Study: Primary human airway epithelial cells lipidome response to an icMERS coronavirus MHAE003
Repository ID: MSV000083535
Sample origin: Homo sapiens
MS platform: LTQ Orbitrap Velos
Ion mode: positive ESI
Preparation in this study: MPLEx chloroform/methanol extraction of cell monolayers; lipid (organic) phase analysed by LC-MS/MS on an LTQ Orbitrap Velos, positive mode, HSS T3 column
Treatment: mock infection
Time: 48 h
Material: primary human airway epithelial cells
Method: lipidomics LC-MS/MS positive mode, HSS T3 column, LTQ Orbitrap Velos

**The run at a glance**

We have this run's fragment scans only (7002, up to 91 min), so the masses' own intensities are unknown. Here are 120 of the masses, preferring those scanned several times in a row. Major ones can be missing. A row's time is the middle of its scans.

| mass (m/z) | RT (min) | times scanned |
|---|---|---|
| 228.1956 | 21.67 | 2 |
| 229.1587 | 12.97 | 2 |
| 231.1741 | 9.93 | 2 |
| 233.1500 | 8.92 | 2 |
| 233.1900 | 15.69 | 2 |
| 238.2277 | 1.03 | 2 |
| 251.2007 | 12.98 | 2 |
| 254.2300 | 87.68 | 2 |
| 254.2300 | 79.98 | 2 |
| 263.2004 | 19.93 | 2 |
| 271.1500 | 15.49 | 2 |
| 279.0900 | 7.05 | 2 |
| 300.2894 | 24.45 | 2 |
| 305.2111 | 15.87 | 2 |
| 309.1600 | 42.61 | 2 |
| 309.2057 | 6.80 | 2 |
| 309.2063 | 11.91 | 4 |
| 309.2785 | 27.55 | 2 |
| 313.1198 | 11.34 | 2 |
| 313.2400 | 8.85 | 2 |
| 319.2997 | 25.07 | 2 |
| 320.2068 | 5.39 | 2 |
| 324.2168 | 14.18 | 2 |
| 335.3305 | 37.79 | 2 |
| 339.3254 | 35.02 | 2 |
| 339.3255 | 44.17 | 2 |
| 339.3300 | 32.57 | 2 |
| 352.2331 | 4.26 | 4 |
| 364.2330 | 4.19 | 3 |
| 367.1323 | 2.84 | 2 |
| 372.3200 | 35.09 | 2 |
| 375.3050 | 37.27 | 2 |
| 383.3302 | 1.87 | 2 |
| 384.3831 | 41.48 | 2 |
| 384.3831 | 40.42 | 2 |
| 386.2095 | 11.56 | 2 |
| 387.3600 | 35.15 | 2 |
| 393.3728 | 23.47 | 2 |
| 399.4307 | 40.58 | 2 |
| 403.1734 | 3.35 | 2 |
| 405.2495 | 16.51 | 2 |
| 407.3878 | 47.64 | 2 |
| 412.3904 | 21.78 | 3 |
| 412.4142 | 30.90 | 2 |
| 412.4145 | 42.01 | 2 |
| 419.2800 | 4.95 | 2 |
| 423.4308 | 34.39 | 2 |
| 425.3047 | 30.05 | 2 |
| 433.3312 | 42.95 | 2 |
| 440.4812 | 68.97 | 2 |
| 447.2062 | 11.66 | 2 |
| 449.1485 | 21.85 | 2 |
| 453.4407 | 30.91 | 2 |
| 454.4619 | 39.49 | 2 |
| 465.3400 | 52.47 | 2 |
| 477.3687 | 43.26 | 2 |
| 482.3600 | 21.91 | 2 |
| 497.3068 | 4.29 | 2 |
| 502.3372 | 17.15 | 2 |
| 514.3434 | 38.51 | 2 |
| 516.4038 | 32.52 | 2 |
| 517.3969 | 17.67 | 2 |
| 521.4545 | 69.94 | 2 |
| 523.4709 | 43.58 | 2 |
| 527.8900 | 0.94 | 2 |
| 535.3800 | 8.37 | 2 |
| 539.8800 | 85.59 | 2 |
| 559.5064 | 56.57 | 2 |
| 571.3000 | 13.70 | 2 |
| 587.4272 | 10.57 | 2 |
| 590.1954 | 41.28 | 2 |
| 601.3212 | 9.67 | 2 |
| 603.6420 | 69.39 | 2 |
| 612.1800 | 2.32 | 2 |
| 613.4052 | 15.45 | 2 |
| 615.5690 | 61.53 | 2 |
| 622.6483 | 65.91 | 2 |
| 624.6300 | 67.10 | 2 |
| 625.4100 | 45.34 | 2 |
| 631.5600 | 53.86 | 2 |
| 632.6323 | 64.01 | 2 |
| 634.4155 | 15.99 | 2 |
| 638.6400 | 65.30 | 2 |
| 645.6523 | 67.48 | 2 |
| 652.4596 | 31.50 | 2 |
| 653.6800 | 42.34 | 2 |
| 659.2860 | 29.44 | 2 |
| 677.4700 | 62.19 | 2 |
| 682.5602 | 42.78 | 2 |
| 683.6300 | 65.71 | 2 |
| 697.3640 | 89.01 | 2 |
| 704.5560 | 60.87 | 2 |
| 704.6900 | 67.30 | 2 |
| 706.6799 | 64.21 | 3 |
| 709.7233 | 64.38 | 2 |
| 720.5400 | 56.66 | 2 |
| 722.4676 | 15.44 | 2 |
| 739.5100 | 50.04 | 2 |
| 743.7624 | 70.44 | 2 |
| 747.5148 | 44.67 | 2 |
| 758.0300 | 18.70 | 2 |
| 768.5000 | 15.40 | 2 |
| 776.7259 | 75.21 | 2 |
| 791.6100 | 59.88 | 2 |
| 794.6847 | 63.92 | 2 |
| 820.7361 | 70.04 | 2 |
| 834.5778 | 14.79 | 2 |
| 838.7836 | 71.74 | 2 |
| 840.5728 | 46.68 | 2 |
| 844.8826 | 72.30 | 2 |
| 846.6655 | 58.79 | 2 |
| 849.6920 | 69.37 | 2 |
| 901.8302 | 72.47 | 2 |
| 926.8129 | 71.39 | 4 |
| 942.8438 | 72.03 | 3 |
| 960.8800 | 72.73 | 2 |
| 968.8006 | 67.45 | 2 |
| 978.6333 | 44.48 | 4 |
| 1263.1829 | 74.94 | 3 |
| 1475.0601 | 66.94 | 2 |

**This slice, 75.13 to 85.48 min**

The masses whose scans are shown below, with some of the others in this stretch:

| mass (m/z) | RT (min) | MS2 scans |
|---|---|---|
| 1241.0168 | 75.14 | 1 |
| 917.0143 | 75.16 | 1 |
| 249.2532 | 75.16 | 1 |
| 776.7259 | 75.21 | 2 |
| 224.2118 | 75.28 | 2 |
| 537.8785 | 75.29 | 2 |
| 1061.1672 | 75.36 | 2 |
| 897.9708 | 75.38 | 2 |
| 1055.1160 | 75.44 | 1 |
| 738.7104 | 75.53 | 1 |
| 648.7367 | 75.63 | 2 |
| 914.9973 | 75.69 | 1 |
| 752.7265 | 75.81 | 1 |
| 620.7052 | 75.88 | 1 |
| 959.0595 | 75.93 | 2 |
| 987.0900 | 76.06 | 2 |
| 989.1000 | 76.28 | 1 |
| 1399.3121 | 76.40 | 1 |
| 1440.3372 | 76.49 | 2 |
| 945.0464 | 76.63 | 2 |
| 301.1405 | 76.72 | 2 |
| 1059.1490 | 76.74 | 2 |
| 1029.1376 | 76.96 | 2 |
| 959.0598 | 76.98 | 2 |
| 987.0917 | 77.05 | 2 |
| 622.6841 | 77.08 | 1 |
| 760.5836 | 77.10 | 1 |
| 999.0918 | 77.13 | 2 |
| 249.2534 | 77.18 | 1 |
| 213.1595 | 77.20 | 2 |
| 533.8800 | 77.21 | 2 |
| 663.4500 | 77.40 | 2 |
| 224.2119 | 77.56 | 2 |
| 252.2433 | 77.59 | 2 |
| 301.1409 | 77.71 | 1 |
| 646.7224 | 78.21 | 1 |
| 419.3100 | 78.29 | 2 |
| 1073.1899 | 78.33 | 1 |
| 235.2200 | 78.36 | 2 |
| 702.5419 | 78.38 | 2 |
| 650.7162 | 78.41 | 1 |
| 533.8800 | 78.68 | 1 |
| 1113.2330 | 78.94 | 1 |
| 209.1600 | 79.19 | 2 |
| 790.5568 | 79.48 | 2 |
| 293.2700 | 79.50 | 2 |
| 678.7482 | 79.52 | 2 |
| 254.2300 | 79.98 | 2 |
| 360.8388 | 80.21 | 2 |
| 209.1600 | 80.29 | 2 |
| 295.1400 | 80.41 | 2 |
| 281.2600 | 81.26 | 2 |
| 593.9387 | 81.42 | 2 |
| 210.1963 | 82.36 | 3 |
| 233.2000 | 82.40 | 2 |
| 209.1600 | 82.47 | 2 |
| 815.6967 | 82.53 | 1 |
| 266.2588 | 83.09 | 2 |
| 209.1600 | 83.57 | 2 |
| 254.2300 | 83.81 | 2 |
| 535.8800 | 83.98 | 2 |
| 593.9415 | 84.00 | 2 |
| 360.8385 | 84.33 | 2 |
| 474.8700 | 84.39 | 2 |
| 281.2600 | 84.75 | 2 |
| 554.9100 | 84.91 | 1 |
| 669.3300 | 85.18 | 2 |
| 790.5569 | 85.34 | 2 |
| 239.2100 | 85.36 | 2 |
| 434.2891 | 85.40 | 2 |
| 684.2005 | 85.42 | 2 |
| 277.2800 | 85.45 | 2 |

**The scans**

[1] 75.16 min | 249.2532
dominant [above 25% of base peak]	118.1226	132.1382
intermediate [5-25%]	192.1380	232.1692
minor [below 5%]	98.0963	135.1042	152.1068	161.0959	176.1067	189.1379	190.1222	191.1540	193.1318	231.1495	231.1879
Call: Small ions: 132.1382 C7H18NO+, 118.1226 C6H16NO+. No formula scored well. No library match.

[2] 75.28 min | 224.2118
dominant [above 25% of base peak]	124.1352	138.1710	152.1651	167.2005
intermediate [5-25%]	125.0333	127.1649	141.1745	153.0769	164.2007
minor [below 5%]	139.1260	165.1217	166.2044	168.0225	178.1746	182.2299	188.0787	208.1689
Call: Ion formula C13H26N3+; adduct and structure open. A better scan would help confirm this. Some main peaks are unassigned, so the spectrum may be mixed.

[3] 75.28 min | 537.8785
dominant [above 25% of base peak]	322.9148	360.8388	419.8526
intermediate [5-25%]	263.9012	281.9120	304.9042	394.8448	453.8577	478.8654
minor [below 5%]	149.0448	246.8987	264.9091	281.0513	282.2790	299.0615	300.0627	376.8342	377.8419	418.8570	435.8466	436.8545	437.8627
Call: Reads as inorganic or metal-containing ion.

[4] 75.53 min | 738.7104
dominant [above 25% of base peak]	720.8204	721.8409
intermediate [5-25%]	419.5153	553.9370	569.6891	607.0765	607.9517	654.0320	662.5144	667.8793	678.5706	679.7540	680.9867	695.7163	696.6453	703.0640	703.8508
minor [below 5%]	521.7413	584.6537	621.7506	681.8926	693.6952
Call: Tentative composition C50H92NO2+.

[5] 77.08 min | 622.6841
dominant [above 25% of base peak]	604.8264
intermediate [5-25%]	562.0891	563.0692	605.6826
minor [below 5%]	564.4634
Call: Tentative composition C42H88NO+. A better scan would help confirm this.

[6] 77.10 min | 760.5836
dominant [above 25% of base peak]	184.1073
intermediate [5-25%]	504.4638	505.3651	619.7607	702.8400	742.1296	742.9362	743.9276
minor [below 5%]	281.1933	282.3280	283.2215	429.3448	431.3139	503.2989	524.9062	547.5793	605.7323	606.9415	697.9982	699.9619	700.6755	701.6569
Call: Tentative composition C42H83NO8P+. Some main peaks are unassigned, so the spectrum may be mixed.

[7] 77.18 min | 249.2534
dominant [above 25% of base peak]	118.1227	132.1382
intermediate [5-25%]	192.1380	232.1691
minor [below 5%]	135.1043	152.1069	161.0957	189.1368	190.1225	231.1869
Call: Small ions: 132.1382 C7H18NO+, 118.1227 C6H16NO+. No formula scored well. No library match.

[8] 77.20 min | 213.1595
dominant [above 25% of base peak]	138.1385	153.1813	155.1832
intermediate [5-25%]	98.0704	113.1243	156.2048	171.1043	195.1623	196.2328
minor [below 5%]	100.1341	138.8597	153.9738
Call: Ion formula C11H21N2O2+; adduct and structure open. A better scan would help confirm this. Some main peaks are unassigned, so the spectrum may be mixed.

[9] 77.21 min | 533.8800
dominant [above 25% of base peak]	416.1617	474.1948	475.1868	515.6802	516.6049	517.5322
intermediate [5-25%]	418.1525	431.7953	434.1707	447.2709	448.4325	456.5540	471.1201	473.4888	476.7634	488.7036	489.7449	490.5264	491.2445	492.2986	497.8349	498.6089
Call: Reads as inorganic or metal-containing ion. A better scan would help confirm this.

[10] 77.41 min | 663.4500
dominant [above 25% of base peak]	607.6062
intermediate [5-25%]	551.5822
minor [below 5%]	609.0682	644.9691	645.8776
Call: Ion formula C42H64O4P+; adduct and structure open. A better scan would help confirm this. Some main peaks are unassigned, so the spectrum may be mixed.

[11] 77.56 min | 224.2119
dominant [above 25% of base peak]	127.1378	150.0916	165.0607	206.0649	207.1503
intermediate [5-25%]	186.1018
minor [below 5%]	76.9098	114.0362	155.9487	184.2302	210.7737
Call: Ion formula C13H26N3+; adduct and structure open. A better scan would help confirm this. Some main peaks are unassigned, so the spectrum may be mixed.

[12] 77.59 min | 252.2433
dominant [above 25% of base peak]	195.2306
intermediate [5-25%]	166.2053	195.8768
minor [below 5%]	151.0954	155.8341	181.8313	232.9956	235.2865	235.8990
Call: Ion formula C15H30N3+; adduct and structure open. A better scan would help confirm this. Some main peaks are unassigned, so the spectrum may be mixed.

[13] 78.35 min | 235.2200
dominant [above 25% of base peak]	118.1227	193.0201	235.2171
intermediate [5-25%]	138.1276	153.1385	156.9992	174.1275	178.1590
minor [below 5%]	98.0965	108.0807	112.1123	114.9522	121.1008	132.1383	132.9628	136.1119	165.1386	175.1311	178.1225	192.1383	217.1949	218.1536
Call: No formula scored well. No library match.

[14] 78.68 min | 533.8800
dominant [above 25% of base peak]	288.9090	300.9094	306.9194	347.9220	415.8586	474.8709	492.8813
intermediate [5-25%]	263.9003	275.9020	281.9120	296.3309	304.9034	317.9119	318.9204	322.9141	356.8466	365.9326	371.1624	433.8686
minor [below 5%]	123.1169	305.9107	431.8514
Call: Reads as inorganic or metal-containing ion.

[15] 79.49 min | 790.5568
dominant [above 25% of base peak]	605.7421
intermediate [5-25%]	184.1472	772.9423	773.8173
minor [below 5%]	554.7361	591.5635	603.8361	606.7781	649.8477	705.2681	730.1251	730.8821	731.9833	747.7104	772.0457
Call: Ion formula C42H81NO10P+; adduct and structure open. A better scan would help confirm this.

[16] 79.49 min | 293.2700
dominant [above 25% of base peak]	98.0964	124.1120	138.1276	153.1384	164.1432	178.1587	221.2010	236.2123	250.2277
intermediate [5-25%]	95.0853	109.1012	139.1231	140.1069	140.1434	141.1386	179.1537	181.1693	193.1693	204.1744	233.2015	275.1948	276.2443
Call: Likely formula C17H32N4 ([M+H]+, ion C17H33N4+).
Peaks: m/z 95.0853 C7H11+ | m/z 98.0964 C6H12N+ | m/z 109.1012 C8H13+ | m/z 124.1120 C8H14N+ | m/z 138.1276 C9H16N+ | m/z 139.1231 C8H15N2+ | m/z 140.1434 C9H18N+ | m/z 141.1386 C8H17N2+ | m/z 153.1384 C9H17N2+ | m/z 164.1432 C11H18N+ | m/z 178.1587 C12H20N+ | m/z 179.1537 C11H19N2+ | m/z 181.1693 C11H21N2+ | m/z 193.1693 C12H21N2+ | m/z 204.1744 C14H22N+ (loss of C3H11N3) | m/z 221.2010 C14H25N2+ (loss of C3H8N2) | m/z 233.2015 C15H25N2+ (loss of C2H8N2) | m/z 236.2123 C14H26N3+ (loss of C3H7N) | m/z 250.2277 C15H28N3+ (loss of C2H5N) | m/z 276.2443 C17H30N3+ (loss of NH3)

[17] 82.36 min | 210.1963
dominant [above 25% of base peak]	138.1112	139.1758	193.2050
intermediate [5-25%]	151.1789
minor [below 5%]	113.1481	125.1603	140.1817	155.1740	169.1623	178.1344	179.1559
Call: Ion formula C12H24N3+; adduct and structure open. A better scan would help confirm this. Some main peaks are unassigned, so the spectrum may be mixed.

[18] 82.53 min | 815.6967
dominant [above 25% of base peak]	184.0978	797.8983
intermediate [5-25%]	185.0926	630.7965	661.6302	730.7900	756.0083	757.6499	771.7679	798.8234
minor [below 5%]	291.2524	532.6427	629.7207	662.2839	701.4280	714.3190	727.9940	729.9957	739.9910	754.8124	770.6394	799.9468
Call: Tentative composition C47H96N2O6P+.
Peaks: m/z 184.0978 C9H14NO3+ | m/z 757.6499 C45H90O6P+ (loss of C2H6N2)

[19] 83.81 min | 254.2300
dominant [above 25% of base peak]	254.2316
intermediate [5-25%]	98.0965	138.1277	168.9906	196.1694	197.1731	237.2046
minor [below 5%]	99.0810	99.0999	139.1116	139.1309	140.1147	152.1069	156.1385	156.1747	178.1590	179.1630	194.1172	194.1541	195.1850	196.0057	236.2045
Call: Tentative composition C15H29N2O+. What was isolated is the M+1 isotope of that ion.

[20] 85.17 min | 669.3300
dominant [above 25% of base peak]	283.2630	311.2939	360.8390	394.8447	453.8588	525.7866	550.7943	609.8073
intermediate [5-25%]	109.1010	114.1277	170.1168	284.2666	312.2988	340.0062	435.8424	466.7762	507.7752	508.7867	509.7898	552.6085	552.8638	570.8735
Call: Tentative composition C34H55O9P2+. This spectrum alone may not be enough to confirm it. Some main peaks are unassigned, so the spectrum may be mixed.

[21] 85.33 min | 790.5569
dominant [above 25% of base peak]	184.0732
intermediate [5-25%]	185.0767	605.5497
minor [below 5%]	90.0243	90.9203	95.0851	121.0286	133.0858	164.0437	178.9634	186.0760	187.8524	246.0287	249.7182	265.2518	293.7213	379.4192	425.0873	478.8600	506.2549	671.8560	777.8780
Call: Likely formula C42H80NO10P ([M+H]+, ion C42H81NO10P+).
Peaks: m/z 184.0732 C5H15NO4P+ | m/z 605.5497 C39H73O4+

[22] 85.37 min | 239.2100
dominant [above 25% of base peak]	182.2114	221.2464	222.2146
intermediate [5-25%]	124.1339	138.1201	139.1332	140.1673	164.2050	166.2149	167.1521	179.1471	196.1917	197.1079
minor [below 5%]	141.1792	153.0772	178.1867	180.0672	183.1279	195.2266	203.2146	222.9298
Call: Ion formula C14H27N2O+; adduct and structure open. A better scan would help confirm this. Some main peaks are unassigned, so the spectrum may be mixed.

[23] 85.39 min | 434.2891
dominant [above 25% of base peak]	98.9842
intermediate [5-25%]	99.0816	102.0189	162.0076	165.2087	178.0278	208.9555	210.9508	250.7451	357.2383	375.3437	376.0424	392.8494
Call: Tentative composition C25H40NO5+. A better scan would help confirm this. Some main peaks are unassigned, so the spectrum may be mixed.

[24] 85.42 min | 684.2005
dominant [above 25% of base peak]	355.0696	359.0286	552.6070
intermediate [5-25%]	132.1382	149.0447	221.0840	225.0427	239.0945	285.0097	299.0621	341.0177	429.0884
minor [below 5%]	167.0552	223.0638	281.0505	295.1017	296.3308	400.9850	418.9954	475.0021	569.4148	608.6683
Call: Reads as siloxane background ion.

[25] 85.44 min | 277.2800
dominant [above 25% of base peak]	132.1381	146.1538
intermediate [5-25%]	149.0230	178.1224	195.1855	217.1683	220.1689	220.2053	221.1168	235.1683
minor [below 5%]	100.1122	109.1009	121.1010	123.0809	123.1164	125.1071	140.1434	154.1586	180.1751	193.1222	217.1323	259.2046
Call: No formula scored well. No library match.

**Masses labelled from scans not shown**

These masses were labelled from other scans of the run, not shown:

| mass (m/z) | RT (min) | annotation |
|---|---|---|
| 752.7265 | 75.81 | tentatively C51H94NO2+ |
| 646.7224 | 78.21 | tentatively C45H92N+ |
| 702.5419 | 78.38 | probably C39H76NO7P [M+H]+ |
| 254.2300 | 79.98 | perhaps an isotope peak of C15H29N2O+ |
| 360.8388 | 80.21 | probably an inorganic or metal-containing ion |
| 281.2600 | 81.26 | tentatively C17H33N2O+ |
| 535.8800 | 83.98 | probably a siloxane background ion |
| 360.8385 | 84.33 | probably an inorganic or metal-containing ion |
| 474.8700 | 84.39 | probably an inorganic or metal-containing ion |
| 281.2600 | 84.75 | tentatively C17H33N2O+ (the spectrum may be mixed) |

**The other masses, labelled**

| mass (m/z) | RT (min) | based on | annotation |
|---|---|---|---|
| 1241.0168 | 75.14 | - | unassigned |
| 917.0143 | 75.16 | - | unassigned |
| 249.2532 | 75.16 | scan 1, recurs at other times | unassigned (perhaps background, or a peak's tail) |
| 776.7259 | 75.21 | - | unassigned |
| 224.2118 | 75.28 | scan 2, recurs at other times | probably C13H26N3+ (the spectrum may be mixed) (perhaps background, or a peak's tail) |
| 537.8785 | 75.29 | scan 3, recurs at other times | probably an inorganic or metal-containing ion (perhaps background, or a peak's tail) |
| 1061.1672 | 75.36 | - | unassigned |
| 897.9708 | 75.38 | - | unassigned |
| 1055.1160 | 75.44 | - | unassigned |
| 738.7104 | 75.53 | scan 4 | tentatively C50H92NO2+ |
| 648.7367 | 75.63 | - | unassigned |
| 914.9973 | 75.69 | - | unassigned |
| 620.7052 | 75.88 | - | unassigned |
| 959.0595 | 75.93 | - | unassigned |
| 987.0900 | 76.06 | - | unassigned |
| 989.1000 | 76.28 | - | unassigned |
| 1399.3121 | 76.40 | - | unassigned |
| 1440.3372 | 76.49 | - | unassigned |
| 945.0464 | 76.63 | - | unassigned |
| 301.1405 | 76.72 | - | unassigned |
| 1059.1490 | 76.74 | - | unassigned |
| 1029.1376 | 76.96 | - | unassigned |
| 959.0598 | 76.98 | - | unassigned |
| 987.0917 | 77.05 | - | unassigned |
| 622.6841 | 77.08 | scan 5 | tentatively C42H88NO+ |
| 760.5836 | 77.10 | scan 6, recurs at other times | tentatively C42H83NO8P+ (the spectrum may be mixed) (perhaps background, or a peak's tail) |
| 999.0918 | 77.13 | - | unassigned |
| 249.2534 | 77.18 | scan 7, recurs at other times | unassigned (perhaps background, or a peak's tail) |
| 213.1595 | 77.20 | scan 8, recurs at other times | probably C11H21N2O2+ (the spectrum may be mixed) (perhaps background, or a peak's tail) |
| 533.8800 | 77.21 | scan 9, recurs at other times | probably an inorganic or metal-containing ion (perhaps background, or a peak's tail) |
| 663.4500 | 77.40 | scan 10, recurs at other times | probably C42H64O4P+ (the spectrum may be mixed) (perhaps background, or a peak's tail) |
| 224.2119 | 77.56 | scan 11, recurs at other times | probably C13H26N3+ (the spectrum may be mixed) (perhaps background, or a peak's tail) |
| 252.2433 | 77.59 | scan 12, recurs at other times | probably C15H30N3+ (the spectrum may be mixed) (perhaps background, or a peak's tail) |
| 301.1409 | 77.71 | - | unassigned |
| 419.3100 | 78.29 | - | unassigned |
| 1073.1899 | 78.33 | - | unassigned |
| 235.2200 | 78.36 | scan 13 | unassigned |
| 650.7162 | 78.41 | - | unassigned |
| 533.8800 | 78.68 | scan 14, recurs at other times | probably an inorganic or metal-containing ion (perhaps background, or a peak's tail) |
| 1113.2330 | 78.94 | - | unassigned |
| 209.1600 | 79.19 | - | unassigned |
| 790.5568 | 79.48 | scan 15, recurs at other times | probably C42H81NO10P+ (perhaps background, or a peak's tail) |
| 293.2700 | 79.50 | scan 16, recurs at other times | probably C17H32N4 [M+H]+ (perhaps background, or a peak's tail) |
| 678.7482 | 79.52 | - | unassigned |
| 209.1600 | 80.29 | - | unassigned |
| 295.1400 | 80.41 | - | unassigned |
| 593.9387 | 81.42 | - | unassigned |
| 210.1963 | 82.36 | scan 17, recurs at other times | probably C12H24N3+ (the spectrum may be mixed) (perhaps background, or a peak's tail) |
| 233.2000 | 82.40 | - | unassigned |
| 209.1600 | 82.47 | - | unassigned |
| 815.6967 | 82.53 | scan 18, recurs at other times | tentatively C47H96N2O6P+ (perhaps background, or a peak's tail) |
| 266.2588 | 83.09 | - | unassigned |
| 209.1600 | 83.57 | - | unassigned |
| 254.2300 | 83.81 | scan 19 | perhaps an isotope peak of C15H29N2O+ |
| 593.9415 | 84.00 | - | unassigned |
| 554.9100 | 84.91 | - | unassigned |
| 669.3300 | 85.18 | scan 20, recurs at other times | tentatively C34H55O9P2+ (the spectrum may be mixed) (perhaps background, or a peak's tail) |
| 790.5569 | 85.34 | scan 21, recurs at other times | probably C42H80NO10P [M+H]+ (perhaps background, or a peak's tail) |
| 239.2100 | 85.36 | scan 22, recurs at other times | probably C14H27N2O+ (the spectrum may be mixed) (perhaps background, or a peak's tail) |
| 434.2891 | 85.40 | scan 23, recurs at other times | tentatively C25H40NO5+ (the spectrum may be mixed) (perhaps background, or a peak's tail) |
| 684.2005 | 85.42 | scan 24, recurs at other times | probably a siloxane background ion (perhaps background, or a peak's tail) |
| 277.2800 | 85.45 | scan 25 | unassigned |